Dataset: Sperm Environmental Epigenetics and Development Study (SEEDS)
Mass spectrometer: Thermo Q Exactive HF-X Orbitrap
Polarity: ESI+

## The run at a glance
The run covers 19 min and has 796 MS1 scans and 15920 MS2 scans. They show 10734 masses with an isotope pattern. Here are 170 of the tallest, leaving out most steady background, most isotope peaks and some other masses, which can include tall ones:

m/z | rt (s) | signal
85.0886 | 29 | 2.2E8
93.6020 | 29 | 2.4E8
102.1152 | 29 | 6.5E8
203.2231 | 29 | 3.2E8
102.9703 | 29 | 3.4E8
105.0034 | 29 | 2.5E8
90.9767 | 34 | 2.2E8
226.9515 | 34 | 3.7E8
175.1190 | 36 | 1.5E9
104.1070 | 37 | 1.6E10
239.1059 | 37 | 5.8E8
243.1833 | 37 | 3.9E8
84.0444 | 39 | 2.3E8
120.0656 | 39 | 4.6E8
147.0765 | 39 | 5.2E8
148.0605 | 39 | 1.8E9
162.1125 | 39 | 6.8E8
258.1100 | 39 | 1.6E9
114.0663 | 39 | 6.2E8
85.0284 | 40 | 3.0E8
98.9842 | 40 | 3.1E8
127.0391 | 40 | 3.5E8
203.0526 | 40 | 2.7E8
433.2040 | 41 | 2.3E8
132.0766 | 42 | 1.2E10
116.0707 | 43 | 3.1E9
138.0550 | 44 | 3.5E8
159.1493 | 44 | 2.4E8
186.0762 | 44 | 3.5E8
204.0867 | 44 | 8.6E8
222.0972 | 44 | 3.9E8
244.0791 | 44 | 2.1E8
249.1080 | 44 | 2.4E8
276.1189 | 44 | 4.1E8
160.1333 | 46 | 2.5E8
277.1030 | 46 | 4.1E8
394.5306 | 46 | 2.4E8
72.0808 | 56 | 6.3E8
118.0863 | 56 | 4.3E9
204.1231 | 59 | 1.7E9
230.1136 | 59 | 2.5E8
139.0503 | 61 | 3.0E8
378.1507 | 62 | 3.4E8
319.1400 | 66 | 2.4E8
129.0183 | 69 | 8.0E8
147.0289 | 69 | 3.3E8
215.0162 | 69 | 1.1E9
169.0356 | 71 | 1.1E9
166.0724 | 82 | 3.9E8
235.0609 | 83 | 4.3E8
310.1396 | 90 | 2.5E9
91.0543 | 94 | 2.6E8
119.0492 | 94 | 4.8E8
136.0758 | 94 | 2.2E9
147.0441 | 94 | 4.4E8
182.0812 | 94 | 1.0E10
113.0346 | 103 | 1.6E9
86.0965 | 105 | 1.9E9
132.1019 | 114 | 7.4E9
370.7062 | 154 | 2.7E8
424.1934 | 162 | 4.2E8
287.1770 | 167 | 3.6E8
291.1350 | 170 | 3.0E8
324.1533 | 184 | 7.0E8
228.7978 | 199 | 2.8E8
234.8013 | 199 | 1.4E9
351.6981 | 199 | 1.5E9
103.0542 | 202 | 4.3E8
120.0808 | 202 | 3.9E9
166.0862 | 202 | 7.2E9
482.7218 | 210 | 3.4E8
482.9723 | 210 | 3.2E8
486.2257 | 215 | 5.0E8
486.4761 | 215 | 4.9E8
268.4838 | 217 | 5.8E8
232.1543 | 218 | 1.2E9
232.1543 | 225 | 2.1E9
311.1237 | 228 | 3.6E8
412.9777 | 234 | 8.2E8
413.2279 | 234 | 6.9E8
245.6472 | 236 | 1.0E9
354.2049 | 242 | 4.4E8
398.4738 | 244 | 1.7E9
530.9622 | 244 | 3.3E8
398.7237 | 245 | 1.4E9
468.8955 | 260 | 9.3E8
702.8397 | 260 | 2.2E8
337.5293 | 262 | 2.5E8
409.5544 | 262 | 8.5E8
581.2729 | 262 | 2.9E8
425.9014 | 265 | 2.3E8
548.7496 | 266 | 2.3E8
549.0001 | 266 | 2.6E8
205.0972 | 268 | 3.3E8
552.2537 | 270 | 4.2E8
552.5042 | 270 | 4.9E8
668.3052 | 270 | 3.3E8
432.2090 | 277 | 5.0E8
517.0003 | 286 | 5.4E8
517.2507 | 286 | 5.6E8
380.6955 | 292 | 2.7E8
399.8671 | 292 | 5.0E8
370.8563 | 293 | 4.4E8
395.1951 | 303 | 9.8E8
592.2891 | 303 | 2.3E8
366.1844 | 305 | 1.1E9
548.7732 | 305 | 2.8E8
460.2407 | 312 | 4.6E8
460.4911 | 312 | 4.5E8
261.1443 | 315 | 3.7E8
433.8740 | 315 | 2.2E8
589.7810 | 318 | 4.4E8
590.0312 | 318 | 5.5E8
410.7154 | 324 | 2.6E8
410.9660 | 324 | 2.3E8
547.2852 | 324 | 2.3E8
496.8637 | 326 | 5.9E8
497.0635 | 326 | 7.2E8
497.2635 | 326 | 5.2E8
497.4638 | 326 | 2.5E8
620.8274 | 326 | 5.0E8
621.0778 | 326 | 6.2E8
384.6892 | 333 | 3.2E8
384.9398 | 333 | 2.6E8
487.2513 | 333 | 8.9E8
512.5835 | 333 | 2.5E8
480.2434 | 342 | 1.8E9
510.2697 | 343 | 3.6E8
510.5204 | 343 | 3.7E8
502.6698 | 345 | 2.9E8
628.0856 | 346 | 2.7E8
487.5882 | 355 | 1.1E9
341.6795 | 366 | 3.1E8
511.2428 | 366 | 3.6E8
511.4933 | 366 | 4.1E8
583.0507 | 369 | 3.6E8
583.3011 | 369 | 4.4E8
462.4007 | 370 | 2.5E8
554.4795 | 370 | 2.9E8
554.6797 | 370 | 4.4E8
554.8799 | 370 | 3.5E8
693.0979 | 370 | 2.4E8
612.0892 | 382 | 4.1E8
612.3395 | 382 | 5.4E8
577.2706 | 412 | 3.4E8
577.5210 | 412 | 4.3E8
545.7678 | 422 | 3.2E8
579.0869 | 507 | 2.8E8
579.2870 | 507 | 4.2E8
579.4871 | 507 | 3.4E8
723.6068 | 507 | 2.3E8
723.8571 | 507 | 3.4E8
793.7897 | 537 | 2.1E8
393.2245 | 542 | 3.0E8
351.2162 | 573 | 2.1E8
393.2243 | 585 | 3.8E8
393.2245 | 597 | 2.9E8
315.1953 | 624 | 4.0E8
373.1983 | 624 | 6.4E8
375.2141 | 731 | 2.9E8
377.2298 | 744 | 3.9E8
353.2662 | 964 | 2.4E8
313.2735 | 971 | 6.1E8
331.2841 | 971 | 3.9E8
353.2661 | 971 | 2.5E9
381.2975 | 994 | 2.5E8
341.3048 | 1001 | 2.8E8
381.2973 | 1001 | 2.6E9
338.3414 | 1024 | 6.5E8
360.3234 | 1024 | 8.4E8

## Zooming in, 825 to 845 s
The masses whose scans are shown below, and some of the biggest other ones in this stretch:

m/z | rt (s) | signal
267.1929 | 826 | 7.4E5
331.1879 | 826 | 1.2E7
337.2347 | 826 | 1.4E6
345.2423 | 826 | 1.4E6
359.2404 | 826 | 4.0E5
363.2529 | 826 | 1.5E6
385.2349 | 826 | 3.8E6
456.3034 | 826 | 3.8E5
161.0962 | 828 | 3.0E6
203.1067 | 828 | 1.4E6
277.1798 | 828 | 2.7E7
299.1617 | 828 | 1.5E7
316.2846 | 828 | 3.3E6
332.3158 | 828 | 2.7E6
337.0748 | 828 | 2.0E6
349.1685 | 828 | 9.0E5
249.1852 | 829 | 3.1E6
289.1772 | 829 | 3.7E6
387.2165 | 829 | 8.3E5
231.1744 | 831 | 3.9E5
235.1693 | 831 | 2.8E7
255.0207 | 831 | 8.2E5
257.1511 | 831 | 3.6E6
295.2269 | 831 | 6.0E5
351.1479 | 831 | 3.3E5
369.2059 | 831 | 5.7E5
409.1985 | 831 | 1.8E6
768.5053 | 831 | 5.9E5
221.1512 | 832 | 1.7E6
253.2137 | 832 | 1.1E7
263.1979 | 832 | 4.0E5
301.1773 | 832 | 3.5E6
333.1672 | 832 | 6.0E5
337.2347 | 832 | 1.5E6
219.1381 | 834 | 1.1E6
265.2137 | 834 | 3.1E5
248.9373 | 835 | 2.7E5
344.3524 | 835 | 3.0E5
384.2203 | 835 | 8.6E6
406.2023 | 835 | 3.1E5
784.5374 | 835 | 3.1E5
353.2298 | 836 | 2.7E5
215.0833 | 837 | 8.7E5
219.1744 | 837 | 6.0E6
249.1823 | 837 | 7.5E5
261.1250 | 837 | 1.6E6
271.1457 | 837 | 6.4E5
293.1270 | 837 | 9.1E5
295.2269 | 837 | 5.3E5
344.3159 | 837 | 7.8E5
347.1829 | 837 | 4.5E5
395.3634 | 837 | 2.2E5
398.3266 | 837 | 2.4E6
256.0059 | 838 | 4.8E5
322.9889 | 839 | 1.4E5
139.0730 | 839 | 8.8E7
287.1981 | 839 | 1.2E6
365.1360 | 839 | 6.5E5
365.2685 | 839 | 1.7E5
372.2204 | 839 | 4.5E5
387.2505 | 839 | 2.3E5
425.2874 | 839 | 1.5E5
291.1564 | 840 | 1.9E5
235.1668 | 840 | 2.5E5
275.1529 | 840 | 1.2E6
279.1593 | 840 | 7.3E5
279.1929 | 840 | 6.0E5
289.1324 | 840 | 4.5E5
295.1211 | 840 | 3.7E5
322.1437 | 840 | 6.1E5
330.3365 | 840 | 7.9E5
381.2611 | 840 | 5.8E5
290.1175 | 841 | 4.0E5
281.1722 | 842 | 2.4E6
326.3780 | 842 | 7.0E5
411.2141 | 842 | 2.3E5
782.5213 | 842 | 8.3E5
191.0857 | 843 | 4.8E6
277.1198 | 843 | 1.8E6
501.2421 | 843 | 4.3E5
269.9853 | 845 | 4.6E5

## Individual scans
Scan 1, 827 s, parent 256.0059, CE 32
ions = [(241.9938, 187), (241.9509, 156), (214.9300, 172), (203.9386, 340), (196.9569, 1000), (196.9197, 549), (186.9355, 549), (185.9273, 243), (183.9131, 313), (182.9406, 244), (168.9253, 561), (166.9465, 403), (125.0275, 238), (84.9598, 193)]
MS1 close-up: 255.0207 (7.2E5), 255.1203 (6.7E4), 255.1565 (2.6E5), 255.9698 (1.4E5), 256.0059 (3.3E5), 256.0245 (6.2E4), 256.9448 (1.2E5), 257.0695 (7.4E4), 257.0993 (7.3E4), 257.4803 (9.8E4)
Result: Likely inorganic or metal-containing ion.

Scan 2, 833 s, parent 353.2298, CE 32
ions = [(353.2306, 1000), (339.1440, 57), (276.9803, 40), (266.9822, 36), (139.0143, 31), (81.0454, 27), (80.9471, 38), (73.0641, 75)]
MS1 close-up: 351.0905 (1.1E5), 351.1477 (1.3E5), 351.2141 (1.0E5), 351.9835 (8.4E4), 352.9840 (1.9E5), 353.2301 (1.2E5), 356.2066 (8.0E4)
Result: Tentative composition C18H34NaO5+. This ion alone may not settle the call. The spectrum may be mixed.

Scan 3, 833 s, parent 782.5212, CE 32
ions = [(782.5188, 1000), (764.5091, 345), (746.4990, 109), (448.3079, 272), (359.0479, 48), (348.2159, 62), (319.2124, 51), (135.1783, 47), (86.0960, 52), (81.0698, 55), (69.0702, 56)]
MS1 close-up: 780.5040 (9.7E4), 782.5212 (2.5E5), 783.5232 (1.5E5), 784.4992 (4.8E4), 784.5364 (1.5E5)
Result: Tentative composition C46H72NO9+.
Peaks:
  782.5188: precursor
  764.5091: C46H70NO8+
  746.4990: C46H68NO7+
  319.2124: C16H31O6+
  86.0960: C5H12N+
  81.0698: C6H9+
  69.0702: C5H9+
Structure candidates for C46H71NO9 [M+H]+, most likely first:
  CCCCCC1CC2(C=O)C3CCC4(C)C5C6=CC(=O)OC6C(CNCCCOC)=CC5CC4(O)C3(O)C(O)C3CC(C(C)C4CCCC4)CCC(C1O)C32O 0.12
  none of these 0.88

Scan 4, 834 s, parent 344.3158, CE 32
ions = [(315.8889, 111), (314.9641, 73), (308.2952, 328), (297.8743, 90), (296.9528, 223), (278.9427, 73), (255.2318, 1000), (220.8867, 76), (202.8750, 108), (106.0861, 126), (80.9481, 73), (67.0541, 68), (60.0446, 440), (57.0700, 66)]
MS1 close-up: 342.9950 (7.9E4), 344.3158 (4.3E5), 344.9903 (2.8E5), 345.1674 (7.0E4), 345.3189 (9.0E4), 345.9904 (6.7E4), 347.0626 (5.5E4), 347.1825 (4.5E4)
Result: C20H42NO3+; most likely C20H41NO3 as [M+H]+. No structure assigned.
Peaks:
  308.2952: C20H38NO+
  255.2318: C16H31O2+
  106.0861: C4H12NO2+
  67.0541: C5H7+
  60.0446: C2H6NO+
  57.0700: C4H9+

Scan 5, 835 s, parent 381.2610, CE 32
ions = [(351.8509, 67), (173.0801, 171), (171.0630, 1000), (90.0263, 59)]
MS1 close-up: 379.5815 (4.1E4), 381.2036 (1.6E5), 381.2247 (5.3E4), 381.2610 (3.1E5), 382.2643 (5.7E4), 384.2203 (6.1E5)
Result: C20H38NaO5+; most likely C20H38O5 as [M+Na]+. No structure assigned. This scan alone may not settle the call.
Peaks:
  173.0801: C8H13O4+
  171.0630: C6H12NaO4+

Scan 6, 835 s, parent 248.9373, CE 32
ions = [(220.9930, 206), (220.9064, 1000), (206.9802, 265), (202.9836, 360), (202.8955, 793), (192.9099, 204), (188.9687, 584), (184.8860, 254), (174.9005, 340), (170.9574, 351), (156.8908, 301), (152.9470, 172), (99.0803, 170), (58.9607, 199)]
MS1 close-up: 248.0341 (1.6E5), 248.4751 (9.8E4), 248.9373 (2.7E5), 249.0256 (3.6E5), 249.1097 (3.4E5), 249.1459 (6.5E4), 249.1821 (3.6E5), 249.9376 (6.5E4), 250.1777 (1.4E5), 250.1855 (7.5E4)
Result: Likely inorganic or metal-containing ion. The spectrum may be mixed.

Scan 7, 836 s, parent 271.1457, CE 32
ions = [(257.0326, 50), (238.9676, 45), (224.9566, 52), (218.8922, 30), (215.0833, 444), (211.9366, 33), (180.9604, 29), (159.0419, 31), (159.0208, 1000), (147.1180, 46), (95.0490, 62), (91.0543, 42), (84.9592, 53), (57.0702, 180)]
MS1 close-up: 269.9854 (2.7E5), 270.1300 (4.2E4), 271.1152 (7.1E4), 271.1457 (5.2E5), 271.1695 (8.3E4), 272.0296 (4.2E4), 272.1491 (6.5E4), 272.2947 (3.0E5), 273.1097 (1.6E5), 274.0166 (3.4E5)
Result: C14H24O3P+; most likely C14H23O3P as [M+H]+. No structure assigned. Class: Benzene and substituted derivatives.
Peaks:
  215.0833: C10H16O3P+
  159.0208: C6H8O3P+
  91.0543: C7H7+
  57.0702: C4H9+
Structure candidates for C14H23O3P [M+H]+, most likely first:
  (2,4-ditert-butylphenyl) dihydrogen phosphite, CC(C)(C)c1ccc(OP(O)O)c(C(C)(C)C)c1 0.36
  none of these 0.64

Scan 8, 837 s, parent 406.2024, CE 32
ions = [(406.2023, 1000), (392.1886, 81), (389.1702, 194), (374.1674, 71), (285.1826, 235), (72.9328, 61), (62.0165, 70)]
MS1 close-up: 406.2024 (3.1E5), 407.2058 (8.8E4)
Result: Tentative composition C20H33NNaO4S+. This ion alone may not settle the call.

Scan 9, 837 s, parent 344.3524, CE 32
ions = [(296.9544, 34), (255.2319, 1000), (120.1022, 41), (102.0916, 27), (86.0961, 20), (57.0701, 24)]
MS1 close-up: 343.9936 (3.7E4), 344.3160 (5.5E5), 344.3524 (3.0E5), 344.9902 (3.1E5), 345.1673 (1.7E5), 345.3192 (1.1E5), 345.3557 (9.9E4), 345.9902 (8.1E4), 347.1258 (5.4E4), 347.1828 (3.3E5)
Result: Candidate ion formulas, none certain: C21H46NO2+ 0.18. The spectrum may be mixed.

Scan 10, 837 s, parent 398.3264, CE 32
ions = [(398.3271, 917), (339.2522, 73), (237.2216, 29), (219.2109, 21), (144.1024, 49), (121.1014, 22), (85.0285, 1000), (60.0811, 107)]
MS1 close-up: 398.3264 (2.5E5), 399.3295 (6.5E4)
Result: The ion is C23H44NO4+. Class: Fatty Acyls.
Peaks:
  398.3271: precursor
  339.2522: C20H35O4+
  144.1024: C7H14NO2+
  85.0285: C4H5O2+
  60.0811: C3H10N+

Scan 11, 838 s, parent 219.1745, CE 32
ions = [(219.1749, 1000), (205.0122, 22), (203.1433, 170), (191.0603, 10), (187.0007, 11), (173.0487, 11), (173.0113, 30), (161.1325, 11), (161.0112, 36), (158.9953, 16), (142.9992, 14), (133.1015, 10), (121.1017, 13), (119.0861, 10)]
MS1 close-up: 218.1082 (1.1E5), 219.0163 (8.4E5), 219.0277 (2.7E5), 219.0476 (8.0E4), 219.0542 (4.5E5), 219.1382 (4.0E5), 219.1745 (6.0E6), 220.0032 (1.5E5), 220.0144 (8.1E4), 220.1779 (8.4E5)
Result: C15H23O+; most likely C15H22O as [M+H]+. No structure assigned.
Peaks:
  219.1749: precursor
  203.1433: C14H19O+
  161.1325: C12H17+
  133.1015: C10H13+
  121.1017: C9H13+
  119.0861: C9H11+

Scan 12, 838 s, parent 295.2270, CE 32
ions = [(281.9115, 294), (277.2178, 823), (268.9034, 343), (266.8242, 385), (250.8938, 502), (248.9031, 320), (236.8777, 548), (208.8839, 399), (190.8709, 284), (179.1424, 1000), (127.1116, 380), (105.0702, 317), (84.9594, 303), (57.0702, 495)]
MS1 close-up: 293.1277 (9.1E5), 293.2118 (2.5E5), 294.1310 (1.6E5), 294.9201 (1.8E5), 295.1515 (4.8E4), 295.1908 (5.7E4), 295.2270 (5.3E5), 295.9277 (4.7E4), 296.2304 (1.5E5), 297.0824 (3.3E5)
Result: Mass differences fit H2O to 277.2178. Low-mass fragments fit 127.1116 C8H15O+, 105.0702 C8H9+, 57.0702 C4H9+.

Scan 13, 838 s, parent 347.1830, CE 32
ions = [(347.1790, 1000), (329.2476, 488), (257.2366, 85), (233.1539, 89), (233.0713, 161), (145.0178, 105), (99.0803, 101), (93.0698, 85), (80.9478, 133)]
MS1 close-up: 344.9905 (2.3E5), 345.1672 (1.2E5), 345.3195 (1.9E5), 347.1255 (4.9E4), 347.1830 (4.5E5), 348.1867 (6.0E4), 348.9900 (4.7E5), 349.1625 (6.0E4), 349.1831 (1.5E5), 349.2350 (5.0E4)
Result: Low-mass fragments fit 99.0803 C6H11O+, 93.0698 C7H9+.

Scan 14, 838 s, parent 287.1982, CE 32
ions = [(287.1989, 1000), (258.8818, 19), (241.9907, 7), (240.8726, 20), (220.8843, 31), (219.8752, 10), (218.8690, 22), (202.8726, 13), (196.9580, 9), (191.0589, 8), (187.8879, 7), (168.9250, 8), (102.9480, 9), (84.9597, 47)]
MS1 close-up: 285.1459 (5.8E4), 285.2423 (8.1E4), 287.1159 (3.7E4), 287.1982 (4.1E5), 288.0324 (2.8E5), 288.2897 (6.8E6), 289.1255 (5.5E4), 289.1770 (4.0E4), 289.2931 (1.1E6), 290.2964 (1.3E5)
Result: Likely inorganic or metal-containing ion.

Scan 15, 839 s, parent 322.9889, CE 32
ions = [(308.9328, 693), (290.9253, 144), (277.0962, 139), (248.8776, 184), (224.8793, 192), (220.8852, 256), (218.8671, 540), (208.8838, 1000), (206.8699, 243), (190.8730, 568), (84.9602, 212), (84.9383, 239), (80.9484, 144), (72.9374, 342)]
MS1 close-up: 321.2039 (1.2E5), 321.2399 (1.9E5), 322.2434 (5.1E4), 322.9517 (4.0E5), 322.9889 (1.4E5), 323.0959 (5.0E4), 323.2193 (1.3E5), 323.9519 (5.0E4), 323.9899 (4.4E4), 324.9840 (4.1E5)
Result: Likely inorganic or metal-containing ion. The spectrum may be mixed.

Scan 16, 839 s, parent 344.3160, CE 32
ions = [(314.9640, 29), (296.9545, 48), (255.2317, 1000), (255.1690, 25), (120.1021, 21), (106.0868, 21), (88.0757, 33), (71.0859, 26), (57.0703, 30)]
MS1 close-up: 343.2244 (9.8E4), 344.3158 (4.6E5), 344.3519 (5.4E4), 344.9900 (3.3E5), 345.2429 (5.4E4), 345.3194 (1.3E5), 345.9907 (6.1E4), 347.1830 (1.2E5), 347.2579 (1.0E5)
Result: The ion is C20H42NO3+.
Peaks:
  255.2317: C16H31O2+

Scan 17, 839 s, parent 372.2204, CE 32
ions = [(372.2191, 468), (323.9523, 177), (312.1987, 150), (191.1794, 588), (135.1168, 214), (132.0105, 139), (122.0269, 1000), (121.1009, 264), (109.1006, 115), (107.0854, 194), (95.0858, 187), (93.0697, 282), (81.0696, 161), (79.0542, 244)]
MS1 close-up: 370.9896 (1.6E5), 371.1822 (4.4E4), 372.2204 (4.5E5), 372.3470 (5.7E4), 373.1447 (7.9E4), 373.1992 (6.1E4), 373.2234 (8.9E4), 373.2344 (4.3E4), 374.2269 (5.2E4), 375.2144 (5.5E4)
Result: Tentative composition C19H34NO4S+.
Peaks:
  372.2191: precursor
  312.1987: C17H30NO2S+
  191.1794: C14H23+
  135.1168: C10H15+
  122.0269: C3H8NO2S+
  121.1009: C9H13+
  109.1006: C8H13+
  107.0854: C8H11+
  95.0858: C7H11+
  93.0697: C7H9+
  81.0696: C6H9+
  79.0542: C6H7+

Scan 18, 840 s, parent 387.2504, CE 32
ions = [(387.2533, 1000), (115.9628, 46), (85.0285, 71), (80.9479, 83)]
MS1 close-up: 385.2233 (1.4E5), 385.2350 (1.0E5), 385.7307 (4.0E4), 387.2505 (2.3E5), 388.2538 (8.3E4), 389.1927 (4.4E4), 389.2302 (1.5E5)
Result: Tentative composition C22H36NaO4+. This scan alone may not settle the call.

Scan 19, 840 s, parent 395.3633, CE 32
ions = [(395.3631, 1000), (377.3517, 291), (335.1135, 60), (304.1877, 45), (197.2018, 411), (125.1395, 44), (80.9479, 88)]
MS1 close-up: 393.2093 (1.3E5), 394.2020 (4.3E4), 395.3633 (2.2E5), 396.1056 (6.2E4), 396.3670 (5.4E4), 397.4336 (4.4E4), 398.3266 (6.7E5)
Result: The ion is C24H47N2O2+.
Peaks:
  395.3631: precursor
  377.3517: C24H45N2O+
  197.2018: C12H25N2+

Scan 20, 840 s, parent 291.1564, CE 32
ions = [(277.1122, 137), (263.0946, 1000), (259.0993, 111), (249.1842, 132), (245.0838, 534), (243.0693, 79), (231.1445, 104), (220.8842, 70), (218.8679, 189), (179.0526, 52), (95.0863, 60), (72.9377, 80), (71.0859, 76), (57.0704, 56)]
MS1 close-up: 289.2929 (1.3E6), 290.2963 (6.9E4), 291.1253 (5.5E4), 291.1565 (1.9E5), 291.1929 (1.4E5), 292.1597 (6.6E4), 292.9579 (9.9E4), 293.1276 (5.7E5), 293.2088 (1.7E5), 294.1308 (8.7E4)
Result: Low-mass fragments fit 71.0859 C5H11+, 57.0704 C4H9+. The spectrum may be mixed.

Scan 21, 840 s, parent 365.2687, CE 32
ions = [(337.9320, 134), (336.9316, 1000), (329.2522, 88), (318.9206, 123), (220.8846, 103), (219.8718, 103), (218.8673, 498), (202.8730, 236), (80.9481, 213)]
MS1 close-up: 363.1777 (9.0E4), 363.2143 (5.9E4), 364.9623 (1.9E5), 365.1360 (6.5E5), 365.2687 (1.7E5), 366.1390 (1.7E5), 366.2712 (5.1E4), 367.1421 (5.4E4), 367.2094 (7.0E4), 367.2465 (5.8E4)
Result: The ion is C22H37O4+. This scan alone may not settle the call. The spectrum may be mixed.

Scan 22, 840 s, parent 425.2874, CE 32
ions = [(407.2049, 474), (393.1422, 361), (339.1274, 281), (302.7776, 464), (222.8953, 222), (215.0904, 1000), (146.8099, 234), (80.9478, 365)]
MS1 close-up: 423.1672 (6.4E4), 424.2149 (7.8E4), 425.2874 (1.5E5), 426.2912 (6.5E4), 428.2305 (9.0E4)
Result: Tentative composition C22H42NaO6+.

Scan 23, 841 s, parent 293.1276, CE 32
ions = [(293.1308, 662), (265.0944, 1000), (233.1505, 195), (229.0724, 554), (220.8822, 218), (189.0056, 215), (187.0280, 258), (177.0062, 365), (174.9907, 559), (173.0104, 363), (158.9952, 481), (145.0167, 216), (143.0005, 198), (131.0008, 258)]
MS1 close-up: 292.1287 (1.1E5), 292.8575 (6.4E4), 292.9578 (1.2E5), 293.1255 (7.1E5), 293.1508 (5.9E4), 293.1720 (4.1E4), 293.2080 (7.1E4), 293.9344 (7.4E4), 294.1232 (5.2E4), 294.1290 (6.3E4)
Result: Appears at about the same time as scan 7, and together they fit one molecule, C14H23O3P, as [M+H]+ there and [M+Na]+ here. From this scan alone: Unassigned.

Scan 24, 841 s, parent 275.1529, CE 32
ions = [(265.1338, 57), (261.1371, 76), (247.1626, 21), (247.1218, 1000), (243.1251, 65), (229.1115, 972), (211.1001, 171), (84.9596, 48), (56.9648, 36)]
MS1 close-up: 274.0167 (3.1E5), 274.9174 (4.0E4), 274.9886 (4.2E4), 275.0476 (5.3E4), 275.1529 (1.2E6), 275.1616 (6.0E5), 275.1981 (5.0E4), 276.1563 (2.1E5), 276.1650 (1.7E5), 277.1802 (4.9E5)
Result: Likely metal adduct ion.

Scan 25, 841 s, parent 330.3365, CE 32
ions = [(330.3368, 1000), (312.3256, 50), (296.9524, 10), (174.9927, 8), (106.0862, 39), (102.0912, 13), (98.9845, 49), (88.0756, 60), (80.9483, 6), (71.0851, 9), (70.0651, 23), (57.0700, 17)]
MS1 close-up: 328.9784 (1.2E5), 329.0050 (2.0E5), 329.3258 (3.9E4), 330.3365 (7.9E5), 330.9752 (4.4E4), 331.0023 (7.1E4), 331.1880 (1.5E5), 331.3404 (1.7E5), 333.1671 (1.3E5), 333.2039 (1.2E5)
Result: The ion is C20H44NO2+.
Peaks:
  330.3368: precursor
  312.3256: C20H42NO+
  71.0851: C5H11+
  57.0700: C4H9+

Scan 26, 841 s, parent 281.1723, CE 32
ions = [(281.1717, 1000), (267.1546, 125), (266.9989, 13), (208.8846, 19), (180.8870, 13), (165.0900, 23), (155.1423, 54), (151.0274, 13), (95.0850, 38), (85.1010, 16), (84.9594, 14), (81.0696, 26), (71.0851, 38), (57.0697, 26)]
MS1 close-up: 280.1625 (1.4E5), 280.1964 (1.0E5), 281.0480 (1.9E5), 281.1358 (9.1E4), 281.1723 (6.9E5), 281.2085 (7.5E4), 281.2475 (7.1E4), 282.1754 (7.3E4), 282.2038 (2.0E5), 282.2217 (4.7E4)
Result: The ion is C14H26NaO4+. This ion alone may not settle the call.

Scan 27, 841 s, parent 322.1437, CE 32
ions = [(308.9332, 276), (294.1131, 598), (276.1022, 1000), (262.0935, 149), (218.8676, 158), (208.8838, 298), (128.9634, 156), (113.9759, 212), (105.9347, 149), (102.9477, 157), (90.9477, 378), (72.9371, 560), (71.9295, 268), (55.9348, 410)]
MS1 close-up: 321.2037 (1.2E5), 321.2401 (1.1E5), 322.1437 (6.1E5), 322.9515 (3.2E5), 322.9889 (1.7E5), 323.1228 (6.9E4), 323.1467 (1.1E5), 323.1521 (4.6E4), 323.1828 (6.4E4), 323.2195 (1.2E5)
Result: Tentative composition C20H20NO3+. Some main peaks are unassigned, so the spectrum may be mixed.

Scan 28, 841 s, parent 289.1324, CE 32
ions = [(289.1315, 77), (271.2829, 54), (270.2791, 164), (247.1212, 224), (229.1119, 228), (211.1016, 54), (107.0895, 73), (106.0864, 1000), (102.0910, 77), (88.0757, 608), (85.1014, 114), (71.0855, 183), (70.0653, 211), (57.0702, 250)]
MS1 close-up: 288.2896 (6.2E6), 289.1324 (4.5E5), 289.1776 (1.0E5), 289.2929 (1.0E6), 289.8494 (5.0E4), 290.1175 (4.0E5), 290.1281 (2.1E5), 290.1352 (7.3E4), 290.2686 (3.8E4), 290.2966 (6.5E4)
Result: Low-mass fragments fit 106.0864 C4H12NO2+, 102.0910 C5H12NO+, 88.0757 C4H10NO+, 85.1014 C6H13+, 71.0855 C5H11+, 70.0653 C4H8N+, 57.0702 C4H9+. Often a marker: 70.0653 (proline immonium); isomers are possible. The spectrum may be mixed.

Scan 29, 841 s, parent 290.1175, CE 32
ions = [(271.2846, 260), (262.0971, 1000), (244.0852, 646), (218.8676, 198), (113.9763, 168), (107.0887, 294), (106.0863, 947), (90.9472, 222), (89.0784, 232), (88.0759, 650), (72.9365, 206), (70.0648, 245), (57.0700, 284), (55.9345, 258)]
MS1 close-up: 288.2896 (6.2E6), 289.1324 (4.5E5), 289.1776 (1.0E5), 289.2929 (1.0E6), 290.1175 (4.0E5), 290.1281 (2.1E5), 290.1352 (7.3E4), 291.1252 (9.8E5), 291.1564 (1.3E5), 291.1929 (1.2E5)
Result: Likely iron adduct ion: FeC12H26O4+. The spectrum may be mixed.

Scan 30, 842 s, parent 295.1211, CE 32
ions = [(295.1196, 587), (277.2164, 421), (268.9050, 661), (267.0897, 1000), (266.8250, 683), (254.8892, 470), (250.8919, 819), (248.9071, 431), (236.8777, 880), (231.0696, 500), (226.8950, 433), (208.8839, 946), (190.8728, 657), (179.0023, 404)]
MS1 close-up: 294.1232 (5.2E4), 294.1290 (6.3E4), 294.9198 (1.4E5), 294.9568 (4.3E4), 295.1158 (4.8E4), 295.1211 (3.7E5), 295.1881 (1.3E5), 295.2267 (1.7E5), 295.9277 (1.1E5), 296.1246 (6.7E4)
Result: Mass differences fit C2H4 to 267.0897. The spectrum may be mixed.

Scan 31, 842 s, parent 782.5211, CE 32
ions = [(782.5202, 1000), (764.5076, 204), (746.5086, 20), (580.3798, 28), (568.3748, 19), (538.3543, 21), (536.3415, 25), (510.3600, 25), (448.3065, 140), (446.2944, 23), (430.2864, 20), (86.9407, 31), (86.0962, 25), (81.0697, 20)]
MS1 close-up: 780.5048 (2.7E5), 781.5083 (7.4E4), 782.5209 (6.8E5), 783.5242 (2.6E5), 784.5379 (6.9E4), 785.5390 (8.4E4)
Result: Low-mass fragments fit 86.0962 C5H12N+, 81.0697 C6H9+.

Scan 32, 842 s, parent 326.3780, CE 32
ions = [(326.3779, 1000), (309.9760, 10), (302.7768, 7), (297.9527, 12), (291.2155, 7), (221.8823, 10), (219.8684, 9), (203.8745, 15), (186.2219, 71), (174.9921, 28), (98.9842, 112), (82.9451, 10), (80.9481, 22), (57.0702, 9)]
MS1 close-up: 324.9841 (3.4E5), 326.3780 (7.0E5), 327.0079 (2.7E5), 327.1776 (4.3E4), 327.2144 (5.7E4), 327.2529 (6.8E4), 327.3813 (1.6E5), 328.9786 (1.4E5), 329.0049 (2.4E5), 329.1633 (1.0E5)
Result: The ion is C22H48N+.

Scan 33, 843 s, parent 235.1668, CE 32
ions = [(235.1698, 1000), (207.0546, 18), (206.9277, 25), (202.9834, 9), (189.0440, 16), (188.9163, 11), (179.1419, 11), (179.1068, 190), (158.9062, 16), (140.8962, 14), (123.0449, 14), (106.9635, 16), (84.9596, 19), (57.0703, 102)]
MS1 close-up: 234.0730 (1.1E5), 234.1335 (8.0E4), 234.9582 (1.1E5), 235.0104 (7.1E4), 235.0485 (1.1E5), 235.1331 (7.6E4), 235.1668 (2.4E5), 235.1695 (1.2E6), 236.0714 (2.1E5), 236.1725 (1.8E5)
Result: C15H23O2+; most likely C15H22O2 as [M+H]+. No structure assigned.
Peaks:
  235.1698: precursor
  179.1068: C11H15O2+
  123.0449: C7H7O2+
  57.0703: C4H9+

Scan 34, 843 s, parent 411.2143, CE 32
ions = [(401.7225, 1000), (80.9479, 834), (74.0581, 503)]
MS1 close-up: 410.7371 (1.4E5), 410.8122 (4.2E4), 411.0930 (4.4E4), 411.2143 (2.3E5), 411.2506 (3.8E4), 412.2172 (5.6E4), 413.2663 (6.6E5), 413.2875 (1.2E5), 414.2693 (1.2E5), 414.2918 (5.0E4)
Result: Tentative composition C23H32NaO5+. This ion alone may not settle the call. The spectrum may be mixed.

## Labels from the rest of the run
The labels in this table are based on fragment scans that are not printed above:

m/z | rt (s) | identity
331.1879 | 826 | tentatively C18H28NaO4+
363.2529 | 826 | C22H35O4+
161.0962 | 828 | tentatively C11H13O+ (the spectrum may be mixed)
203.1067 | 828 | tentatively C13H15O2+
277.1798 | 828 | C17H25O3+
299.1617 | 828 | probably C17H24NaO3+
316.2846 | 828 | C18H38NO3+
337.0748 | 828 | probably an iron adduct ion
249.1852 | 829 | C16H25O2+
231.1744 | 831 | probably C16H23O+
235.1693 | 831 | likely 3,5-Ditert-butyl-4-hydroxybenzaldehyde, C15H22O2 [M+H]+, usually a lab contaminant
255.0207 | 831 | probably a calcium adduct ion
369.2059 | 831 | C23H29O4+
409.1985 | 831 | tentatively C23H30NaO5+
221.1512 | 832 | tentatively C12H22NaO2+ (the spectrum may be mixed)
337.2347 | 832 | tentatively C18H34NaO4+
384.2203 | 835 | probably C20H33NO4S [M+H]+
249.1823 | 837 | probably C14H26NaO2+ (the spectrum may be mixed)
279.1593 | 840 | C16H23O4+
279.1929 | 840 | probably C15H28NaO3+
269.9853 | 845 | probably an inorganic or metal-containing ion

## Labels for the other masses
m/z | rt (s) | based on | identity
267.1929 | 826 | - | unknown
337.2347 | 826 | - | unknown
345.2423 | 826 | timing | probably [M+H-H2O]+ of the molecule that gives 363.2529 (C22H34O4)
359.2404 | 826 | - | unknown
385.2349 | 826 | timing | probably [M+Na]+ of the molecule that gives 363.2529 (C22H34O4)
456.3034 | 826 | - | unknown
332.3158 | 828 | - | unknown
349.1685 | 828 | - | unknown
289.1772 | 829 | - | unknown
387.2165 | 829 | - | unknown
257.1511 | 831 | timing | probably [M+Na]+ of the molecule that gives 235.1693 (likely 3,5-Ditert-butyl-4-hydroxybenzaldehyde), usually a lab contaminant
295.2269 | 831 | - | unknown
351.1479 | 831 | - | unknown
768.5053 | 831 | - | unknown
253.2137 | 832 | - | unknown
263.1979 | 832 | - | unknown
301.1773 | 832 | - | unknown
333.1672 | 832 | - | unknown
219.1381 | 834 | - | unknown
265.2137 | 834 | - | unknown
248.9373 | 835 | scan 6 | probably an inorganic or metal-containing ion
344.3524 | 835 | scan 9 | unknown
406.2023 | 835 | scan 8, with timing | probably [M+Na]+ of the molecule that gives 384.2203 (C20H33NO4S)
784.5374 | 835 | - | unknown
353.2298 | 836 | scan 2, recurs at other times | tentatively C18H34NaO5+ (the spectrum may be mixed) (perhaps background, or a peak's tail)
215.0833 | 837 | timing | probably an in-source fragment of the molecule that gives 271.1457 (C14H23O3P)
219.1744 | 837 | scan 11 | probably C15H22O [M+H]+
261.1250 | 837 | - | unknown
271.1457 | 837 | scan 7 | probably C14H23O3P [M+H]+
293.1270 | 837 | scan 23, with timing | probably [M+Na]+ of the molecule that gives 271.1457 (C14H23O3P)
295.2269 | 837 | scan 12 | unknown
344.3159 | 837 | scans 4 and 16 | probably C20H41NO3 [M+H]+
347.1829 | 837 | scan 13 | unknown
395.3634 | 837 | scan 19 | C24H47N2O2+
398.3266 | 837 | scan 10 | C23H44NO4+
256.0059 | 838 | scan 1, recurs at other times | probably an inorganic or metal-containing ion (perhaps background, or a peak's tail)
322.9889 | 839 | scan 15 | probably an inorganic or metal-containing ion
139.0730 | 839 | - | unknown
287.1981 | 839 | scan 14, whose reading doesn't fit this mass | unknown
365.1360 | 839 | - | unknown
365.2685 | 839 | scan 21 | probably C22H37O4+ (the spectrum may be mixed)
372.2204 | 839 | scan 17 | tentatively C19H34NO4S+
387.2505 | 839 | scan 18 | tentatively C22H36NaO4+
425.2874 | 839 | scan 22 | tentatively C22H42NaO6+
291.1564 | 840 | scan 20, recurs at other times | unknown (perhaps background, or a peak's tail)
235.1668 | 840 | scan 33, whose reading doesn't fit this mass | unknown
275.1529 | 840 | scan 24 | probably a metal adduct ion
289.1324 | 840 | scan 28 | unknown
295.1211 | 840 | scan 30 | unknown
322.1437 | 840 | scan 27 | tentatively C20H20NO3+ (the spectrum may be mixed)
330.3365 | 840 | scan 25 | C20H44NO2+
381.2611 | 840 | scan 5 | probably C20H38O5 [M+Na]+
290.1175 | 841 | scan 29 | probably an iron adduct ion
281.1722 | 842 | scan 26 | probably C14H26NaO4+
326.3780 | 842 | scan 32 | probably C22H48N+
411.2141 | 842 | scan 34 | tentatively C23H32NaO5+ (the spectrum may be mixed)
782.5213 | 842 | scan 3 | tentatively C46H72NO9+
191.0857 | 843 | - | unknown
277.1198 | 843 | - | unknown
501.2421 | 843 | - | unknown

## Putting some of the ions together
- At 826 s, 3 masses probably come from one molecule, C22H34O4: 363.2529 [M+H]+, 385.2349 [M+Na]+ and 345.2423 [M+H-H2O]+.
- At 831 s, 2 masses probably come from one molecule, likely 3,5-Ditert-butyl-4-hydroxybenzaldehyde (C15H22O2), usually a lab contaminant: 235.1693 [M+H]+ and 257.1511 [M+Na]+.
- At 835 s, 2 masses probably come from one molecule, C20H33NO4S: 384.2203 [M+H]+ and 406.2023 [M+Na]+.
- At 837 s, 3 masses probably come from one molecule, C14H23O3P: 271.1457 [M+H]+, 293.1270 [M+Na]+ and 215.0833 fragment.